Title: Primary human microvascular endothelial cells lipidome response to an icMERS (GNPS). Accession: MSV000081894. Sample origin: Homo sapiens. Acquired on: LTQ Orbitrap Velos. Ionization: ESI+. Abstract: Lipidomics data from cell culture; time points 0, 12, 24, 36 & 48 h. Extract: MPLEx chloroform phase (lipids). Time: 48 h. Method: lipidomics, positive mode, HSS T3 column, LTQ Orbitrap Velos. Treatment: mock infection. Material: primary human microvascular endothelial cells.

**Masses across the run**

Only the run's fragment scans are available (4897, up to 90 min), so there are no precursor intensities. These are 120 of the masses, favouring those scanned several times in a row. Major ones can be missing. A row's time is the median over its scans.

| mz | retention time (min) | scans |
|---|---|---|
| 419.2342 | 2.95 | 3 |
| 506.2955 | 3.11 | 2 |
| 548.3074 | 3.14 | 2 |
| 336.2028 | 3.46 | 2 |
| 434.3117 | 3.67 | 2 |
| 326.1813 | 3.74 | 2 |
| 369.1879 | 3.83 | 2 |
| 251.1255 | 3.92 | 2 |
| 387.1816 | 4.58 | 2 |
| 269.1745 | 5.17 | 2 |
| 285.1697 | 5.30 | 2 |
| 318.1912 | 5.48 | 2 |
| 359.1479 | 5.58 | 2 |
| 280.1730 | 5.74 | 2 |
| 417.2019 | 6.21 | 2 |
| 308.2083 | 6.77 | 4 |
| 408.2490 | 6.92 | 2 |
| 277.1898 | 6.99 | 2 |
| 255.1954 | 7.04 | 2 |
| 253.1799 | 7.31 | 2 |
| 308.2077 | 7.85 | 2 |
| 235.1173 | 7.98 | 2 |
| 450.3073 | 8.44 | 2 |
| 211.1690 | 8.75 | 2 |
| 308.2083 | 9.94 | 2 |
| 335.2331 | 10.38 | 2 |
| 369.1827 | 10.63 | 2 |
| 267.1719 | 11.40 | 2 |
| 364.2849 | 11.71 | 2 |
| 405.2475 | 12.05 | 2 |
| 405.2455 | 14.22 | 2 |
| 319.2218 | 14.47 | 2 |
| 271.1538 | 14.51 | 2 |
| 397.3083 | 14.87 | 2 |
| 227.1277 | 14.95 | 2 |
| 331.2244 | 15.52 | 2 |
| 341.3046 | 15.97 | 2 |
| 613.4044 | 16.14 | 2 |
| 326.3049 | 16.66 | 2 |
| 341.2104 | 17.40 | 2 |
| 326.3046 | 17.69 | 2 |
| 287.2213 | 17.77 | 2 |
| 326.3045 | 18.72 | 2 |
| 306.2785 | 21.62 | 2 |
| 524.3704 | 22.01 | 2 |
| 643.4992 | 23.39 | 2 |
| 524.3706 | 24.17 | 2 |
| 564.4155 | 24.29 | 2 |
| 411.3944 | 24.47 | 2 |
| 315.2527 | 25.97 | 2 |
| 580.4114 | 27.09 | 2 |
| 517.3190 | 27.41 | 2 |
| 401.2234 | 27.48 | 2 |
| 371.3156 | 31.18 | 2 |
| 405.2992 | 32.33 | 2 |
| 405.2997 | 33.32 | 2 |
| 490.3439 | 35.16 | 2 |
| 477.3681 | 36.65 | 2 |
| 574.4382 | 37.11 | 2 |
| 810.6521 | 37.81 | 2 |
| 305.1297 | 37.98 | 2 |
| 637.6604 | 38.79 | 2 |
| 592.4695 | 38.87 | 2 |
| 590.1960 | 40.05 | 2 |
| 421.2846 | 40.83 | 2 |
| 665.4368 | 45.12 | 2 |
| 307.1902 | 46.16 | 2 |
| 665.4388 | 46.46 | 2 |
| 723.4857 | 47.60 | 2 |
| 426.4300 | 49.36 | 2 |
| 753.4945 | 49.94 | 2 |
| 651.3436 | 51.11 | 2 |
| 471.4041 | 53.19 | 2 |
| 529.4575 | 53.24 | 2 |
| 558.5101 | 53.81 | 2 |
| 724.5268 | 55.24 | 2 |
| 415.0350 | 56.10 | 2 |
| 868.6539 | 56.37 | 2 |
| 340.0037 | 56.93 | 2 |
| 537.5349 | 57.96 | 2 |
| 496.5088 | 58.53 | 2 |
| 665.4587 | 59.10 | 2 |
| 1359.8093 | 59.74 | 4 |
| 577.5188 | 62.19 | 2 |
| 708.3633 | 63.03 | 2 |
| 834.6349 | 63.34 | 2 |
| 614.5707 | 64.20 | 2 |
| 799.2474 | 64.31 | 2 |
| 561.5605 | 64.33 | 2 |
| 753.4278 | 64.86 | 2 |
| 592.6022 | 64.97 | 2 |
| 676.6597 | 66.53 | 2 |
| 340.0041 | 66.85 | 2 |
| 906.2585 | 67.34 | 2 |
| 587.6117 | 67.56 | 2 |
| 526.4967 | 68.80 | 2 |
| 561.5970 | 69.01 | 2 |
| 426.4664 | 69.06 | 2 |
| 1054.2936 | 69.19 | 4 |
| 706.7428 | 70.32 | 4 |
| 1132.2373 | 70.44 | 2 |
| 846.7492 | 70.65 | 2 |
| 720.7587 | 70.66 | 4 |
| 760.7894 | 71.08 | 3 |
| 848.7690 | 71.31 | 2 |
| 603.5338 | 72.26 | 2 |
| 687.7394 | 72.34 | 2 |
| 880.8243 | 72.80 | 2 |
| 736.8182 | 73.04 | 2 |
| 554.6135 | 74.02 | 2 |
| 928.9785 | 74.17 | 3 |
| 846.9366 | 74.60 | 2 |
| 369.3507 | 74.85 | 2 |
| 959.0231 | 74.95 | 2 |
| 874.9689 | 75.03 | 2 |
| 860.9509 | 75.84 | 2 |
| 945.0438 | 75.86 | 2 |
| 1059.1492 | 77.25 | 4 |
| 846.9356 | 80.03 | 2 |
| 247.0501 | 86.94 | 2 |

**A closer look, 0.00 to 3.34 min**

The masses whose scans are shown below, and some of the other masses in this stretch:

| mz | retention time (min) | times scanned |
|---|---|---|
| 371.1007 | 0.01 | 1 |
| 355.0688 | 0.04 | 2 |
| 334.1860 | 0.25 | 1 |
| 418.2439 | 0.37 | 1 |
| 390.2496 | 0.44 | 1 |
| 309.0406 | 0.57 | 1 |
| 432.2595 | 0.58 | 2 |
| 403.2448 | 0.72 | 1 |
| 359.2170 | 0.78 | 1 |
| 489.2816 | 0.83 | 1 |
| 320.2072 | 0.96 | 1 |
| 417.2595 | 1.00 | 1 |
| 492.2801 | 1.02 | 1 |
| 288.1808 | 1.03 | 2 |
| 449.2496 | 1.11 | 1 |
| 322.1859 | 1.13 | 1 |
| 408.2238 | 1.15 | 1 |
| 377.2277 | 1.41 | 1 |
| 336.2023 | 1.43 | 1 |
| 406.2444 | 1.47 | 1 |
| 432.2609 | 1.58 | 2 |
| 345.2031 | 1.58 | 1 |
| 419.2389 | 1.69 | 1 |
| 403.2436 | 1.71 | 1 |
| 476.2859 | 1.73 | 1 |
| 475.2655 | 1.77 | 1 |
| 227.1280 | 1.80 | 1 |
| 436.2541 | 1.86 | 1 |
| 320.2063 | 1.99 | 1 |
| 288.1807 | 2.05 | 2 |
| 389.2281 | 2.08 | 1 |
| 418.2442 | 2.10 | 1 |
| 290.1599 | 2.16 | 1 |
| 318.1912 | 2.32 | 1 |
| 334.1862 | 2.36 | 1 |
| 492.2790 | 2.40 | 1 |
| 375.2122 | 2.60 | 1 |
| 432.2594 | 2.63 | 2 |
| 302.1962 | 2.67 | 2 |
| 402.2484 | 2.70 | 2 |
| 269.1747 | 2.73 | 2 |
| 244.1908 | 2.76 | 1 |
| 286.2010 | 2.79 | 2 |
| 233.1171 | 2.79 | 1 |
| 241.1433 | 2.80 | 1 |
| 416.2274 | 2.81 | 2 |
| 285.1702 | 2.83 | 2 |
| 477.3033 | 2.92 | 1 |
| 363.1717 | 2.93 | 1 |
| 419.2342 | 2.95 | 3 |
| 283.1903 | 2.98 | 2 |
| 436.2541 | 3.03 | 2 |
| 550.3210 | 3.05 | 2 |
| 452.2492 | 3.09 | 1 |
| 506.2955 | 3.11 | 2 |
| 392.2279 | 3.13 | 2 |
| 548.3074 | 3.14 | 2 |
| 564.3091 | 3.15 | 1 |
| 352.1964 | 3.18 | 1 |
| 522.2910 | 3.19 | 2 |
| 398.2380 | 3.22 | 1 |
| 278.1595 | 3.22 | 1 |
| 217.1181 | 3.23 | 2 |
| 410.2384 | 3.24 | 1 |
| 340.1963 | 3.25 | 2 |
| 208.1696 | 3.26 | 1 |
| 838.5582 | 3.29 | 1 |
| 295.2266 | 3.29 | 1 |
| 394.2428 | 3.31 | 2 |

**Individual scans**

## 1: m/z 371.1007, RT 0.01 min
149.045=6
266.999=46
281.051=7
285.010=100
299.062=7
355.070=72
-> Reads as siloxane background ion. A better scan would help confirm this. Confidence 0.93.

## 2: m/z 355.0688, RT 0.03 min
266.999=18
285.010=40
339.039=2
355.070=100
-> Reads as siloxane background ion. Confidence 0.95.

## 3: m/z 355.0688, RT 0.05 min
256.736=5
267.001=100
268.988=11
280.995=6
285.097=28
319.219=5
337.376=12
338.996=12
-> Reads as siloxane background ion. A better scan would help confirm this. Confidence 0.93.

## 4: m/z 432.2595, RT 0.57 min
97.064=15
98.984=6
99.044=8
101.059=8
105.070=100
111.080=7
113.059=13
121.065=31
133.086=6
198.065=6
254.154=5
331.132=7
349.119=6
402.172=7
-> Small ions: 133.086 C6H13O3+, 105.070 C8H9+.

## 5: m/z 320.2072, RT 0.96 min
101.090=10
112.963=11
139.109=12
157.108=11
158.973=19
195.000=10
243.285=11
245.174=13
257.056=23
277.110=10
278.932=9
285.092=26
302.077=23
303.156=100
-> Neutral losses: C2H5NO2 to 245.174. Small ions: 157.108 C6H13N4O+.

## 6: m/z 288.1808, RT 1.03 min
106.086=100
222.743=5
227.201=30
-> Tentative composition C14H26NO5+. Confidence 0.60.
Annotated peaks: 106.086: C4H12NO2+

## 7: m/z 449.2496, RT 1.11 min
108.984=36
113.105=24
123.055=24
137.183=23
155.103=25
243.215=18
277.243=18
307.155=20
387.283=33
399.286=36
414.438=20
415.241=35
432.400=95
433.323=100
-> Small ions: 123.055 C6H7N2O+.

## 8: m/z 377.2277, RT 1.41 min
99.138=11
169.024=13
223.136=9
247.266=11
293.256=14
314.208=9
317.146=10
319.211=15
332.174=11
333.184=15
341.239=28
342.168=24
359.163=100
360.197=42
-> Small ions: 169.024 C6H5N2O4+.

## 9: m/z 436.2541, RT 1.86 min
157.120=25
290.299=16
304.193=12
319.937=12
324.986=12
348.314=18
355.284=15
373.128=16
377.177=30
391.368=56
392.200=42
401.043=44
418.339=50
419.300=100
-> Unknown.

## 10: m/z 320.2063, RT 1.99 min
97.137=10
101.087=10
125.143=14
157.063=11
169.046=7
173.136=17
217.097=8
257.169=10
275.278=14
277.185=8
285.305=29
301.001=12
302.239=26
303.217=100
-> No annotation.

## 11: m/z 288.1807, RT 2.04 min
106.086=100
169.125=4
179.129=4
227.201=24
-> Tentative composition C14H26NO5+. Confidence 0.81.
Annotated peaks: 106.086: C4H12NO2+; 179.129: C8H19O4+

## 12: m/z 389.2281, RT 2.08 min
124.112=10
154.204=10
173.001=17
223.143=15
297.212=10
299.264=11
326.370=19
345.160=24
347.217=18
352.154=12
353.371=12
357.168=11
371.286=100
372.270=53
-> Neutral losses: C2H2O to 347.217. Small ions: 124.112 C8H14N+.

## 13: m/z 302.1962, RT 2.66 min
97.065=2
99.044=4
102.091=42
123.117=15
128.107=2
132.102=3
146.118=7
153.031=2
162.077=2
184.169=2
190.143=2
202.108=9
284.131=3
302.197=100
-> Likely formula C15H27NO5 ([M+H]+, ion C15H28NO5+). A better scan would help confirm this. Confidence 0.86.
Annotated peaks: 97.065: C6H9O+; 99.044: C5H7O2+; 102.091: C5H12NO+; 123.117: C9H15+; 128.107: C7H14NO+; 132.102: C6H14NO2+; 146.118: C7H16NO2+; 184.169: C11H22NO+; 190.143: C9H20NO3+; 202.108: C9H16NO4+; 302.197: C15H28NO5+ (precursor)

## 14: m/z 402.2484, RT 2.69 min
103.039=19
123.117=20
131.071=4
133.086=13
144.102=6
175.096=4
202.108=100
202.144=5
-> Tentative composition C20H36NO7+. Confidence 0.51.
Annotated peaks: 103.039: C4H7O3+; 123.117: C9H15+; 131.071: C6H11O3+; 133.086: C6H13O3+; 144.102: C7H14NO2+; 175.096: C8H15O4+; 202.108: C9H16NO4+; 202.144: C10H20NO3+

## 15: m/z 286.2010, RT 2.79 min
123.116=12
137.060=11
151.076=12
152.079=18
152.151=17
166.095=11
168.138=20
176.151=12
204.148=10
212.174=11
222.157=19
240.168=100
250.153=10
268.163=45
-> Tentative composition C15H28NO4+. A better scan would help confirm this. Some main peaks are unassigned, so the spectrum may be mixed.

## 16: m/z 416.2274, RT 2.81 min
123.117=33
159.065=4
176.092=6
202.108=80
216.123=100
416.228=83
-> Tentative composition C20H34NO8+. Confidence 0.51.
Annotated peaks: 123.117: C9H15+; 159.065: C7H11O4+; 176.092: C7H14NO4+; 202.108: C9H16NO4+; 216.123: C10H18NO4+; 416.228: C20H34NO8+ (precursor)

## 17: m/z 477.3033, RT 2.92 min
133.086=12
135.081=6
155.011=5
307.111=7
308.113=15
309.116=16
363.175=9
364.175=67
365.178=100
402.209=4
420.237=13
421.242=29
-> Tentative composition C28H44O4P+. What was isolated is the M+2 isotope of that ion.

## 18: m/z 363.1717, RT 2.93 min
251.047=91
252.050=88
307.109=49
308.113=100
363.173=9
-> Likely formula C20H27O4P ([M+H]+, ion C20H28O4P+). Some main peaks are unassigned, so the spectrum may be mixed.

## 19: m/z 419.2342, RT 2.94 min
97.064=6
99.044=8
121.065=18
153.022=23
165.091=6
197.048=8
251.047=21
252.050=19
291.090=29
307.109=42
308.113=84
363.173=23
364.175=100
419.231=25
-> Tentative composition C24H36O4P+. Some main peaks are unassigned, so the spectrum may be mixed.

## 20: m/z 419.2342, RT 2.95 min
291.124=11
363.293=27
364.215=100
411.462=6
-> Likely formula C24H35O4P ([M+H]+, ion C24H36O4P+). Confidence 0.92. Class: Organic phosphoric acids and derivatives. A better scan would help confirm this.
Candidates for C24H35O4P [M+H]+, with the chance of each: CC(C)(C)c1ccc(OP(=O)(O)Oc2ccccc2C(C)(C)C)c(C(C)(C)C)c1, p=0.20; CC(C)(C)c1ccc(OP(=O)(O)Oc2ccc(C(C)(C)C)cc2C(C)(C)C)cc1 (in silico), p=0.05; other, p=0.75
Annotated peaks: 364.215: C21H33O3P+•

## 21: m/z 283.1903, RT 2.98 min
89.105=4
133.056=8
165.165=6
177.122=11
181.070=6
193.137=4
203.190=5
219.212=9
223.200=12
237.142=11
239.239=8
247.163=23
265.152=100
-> Composition C16H27O4+; not identified further. A better scan would help confirm this. Some main peaks are unassigned, so the spectrum may be mixed.

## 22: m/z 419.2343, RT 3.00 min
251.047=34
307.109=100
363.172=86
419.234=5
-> [M+H]+ of C24H35O4P; a weak lead is CC(C)(C)c1ccc(OP(=O)(O)Oc2ccccc2C(C)(C)C)c(C(C)(C)C)c1 or something close to it. Confidence 0.50. Class: Organic phosphoric acids and derivatives.
Candidates for C24H35O4P [M+H]+, with the chance of each: CC(C)(C)c1ccc(OP(=O)(O)Oc2ccccc2C(C)(C)C)c(C(C)(C)C)c1, p=0.20; CC(C)(C)c1ccc(OP(=O)(O)Oc2ccc(C(C)(C)C)cc2C(C)(C)C)cc1 (in silico), p=0.05; other, p=0.75
Annotated peaks: 251.047: C12H12O4P+; 307.109: C16H20O4P+; 363.172: C20H28O4P+ (C4H8 lost); 419.234: C24H36O4P+ (precursor)

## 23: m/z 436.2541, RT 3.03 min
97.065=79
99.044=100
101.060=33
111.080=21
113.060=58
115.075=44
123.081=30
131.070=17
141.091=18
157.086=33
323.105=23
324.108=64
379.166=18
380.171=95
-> Tentative composition C20H38NO9+. Confidence 0.63.
Annotated peaks: 97.065: C6H9O+; 99.044: C5H7O2+; 101.060: C5H9O2+; 111.080: C7H11O+; 113.060: C6H9O2+; 115.075: C6H11O2+; 123.081: C8H11O+; 131.070: C6H11O3+; 141.091: C8H13O2+; 157.086: C8H13O3+

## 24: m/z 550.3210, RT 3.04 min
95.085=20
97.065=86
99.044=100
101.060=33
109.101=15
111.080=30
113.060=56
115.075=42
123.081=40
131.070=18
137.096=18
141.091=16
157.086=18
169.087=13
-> Candidate ion formulas, none certain: C26H48NO11+ 0.63. If right, neutral C26H44O11, [M+NH4]+. Assuming C26H48NO11+: assigned ions: 169.087 C9H13O3+, 157.086 C8H13O3+, 141.091 C8H13O2+, 137.096 C9H13O+, 131.070 C6H11O3+, 123.081 C8H11O+, 115.075 C6H11O2+, 113.060 C6H9O2+, 111.080 C7H11O+, 109.101 C8H13+, 101.060 C5H9O2+, 99.044 C5H7O2+, 97.065 C6H9O+, 95.085 C7H11+.

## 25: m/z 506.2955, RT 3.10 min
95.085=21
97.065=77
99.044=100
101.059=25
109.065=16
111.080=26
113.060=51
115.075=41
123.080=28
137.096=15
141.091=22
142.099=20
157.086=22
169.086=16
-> Candidate ion formulas, none certain: C24H44NO10+ 0.63; C28H44NO5S+ 0.09. If right, neutral C24H40O10, [M+NH4]+. Assuming C24H44NO10+: fragments: 169.086 C9H13O3+, 157.086 C8H13O3+, 141.091 C8H13O2+, 137.096 C9H13O+, 123.080 C8H11O+, 115.075 C6H11O2+, 113.060 C6H9O2+, 111.080 C7H11O+, 109.065 C7H9O+, 101.059 C5H9O2+, 99.044 C5H7O2+, 97.065 C6H9O+, 95.085 C7H11+.

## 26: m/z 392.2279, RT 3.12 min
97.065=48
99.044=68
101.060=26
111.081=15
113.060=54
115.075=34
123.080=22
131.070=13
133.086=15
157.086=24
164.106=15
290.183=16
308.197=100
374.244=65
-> Small ions: 157.086 C8H13O3+, 133.086 C6H13O3+, 111.081 C7H11O+.

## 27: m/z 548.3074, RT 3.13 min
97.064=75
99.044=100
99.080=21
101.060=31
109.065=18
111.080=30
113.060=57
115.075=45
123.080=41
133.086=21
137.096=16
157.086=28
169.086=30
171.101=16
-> Tentative composition C27H42N5O7+. The call may need more than this one scan. Confidence 0.57.
Annotated peaks: 97.064: C6H9O+; 99.044: C5H7O2+; 99.080: C6H11O+; 101.060: C5H9O2+; 109.065: C7H9O+; 111.080: C7H11O+; 113.060: C6H9O2+; 115.075: C6H11O2+; 123.080: C8H11O+; 137.096: C9H13O+; 157.086: C8H13O3+; 169.086: C9H13O3+; 171.101: C9H15O3+

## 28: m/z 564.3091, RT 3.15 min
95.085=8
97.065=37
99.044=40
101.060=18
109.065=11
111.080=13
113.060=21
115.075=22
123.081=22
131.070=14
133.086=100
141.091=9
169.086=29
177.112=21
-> Small ions: 133.086 C6H13O3+, 131.070 C6H11O3+, 95.085 C7H11+. Candidate ion formulas, none certain: C30H47NO7P+ 0.34; C37H42NO4+ 0.15.

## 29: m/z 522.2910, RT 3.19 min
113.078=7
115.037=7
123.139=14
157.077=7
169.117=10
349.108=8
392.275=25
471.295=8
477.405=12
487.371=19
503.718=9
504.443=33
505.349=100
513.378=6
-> Tentative composition C24H44NO11+. A better scan would help confirm this. Some main peaks are unassigned, so the spectrum may be mixed.

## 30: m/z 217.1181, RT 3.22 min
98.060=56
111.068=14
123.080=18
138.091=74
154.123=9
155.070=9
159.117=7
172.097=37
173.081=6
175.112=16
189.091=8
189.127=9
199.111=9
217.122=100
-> Neutral losses: CH3NO to 172.097. Candidate ion formulas, none certain: C9H17N2O4+ 0.83. If right, neutral C9H16N2O4, [M+H]+. Assuming C9H17N2O4+: assigned ions: 173.081 C8H13O4+, 172.097 C8H14NO3+, 155.070 C8H11O3+, 138.091 C8H12NO+, 123.080 C8H11O+, 98.060 C5H8NO+.

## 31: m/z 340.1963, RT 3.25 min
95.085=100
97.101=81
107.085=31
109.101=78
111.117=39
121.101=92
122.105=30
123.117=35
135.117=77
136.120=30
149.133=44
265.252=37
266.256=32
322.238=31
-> Small ions: 149.133 C11H17+, 135.117 C10H15+, 123.117 C9H15+, 121.101 C9H13+, 111.117 C8H15+, 109.101 C8H13+, 107.085 C8H11+, 97.101 C7H13+, 95.085 C7H11+. Candidate ion formulas, none certain: C14H30NO8+ 0.22.

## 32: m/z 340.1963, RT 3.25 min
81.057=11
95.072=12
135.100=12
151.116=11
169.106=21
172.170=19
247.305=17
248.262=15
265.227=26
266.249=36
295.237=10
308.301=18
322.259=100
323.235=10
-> Small ions: 172.170 C10H22NO+.

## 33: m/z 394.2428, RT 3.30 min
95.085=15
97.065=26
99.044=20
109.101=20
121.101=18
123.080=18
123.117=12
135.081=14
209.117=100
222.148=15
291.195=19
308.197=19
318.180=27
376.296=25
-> Small ions: 135.081 C9H11O+, 123.117 C9H15+, 121.101 C9H13+, 109.101 C8H13+, 95.085 C7H11+. Candidate ion formulas, none certain: C18H36NO8+ 0.33.

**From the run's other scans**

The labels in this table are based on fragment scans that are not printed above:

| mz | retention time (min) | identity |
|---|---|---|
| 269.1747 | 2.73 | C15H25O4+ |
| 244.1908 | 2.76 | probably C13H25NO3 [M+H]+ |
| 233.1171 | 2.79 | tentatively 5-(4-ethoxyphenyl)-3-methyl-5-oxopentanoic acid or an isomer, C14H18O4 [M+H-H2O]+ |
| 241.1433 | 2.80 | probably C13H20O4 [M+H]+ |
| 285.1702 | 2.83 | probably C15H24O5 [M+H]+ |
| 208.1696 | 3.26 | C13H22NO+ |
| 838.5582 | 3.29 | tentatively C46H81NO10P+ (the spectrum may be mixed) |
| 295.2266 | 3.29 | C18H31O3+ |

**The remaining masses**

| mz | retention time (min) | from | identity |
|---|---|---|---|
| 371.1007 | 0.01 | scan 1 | probably a siloxane background ion |
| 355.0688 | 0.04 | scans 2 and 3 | probably a siloxane background ion |
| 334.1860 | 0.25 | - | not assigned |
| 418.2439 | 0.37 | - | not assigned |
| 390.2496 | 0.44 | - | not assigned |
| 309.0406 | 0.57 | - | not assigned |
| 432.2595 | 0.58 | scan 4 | not assigned |
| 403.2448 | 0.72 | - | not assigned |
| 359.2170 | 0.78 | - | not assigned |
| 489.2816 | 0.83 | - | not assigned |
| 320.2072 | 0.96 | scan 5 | not assigned |
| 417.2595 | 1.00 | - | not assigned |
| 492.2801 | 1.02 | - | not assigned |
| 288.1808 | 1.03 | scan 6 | tentatively C14H26NO5+ |
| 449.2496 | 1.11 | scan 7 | not assigned |
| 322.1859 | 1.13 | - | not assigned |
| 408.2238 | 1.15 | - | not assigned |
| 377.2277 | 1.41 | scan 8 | not assigned |
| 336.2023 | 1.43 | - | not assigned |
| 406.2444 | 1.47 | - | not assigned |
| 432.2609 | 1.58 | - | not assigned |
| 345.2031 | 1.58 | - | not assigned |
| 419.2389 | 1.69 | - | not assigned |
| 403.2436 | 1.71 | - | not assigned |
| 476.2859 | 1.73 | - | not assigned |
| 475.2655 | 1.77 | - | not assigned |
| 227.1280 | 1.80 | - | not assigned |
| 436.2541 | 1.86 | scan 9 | not assigned |
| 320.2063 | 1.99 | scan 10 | not assigned |
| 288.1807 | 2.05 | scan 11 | tentatively C14H26NO5+ |
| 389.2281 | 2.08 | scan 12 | not assigned |
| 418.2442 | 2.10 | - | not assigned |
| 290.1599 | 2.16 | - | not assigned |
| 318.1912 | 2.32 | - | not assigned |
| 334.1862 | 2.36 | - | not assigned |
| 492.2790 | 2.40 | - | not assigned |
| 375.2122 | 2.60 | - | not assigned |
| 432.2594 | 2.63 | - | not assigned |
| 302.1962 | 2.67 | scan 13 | probably C15H27NO5 [M+H]+ |
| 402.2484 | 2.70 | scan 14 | tentatively C20H36NO7+ |
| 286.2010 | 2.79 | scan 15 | tentatively C15H28NO4+ (the spectrum may be mixed) |
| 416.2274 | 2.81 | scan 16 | tentatively C20H34NO8+ |
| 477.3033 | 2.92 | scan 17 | perhaps an isotope peak of C28H44O4P+ |
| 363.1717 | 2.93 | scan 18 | probably C20H27O4P [M+H]+ (the spectrum may be mixed) |
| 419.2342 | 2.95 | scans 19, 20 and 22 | tentatively CC(C)(C)c1ccc(OP(=O)(O)Oc2ccccc2C(C)(C)C)c(C(C)(C)C)c1 or an isomer, C24H35O4P [M+H]+, usually a lab contaminant |
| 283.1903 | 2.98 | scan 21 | probably C16H27O4+ (the spectrum may be mixed) |
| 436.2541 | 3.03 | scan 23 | tentatively C20H38NO9+ |
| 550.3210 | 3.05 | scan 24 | not assigned |
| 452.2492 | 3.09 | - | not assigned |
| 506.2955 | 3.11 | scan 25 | not assigned |
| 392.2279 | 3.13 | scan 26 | not assigned |
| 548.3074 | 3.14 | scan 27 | tentatively C27H42N5O7+ |
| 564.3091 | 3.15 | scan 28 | not assigned |
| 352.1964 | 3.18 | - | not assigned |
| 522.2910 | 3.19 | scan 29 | tentatively C24H44NO11+ (the spectrum may be mixed) |
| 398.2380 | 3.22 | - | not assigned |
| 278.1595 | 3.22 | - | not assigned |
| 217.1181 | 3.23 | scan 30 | not assigned |
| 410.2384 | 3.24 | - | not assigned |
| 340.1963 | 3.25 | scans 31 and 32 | not assigned |
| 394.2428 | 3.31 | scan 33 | not assigned |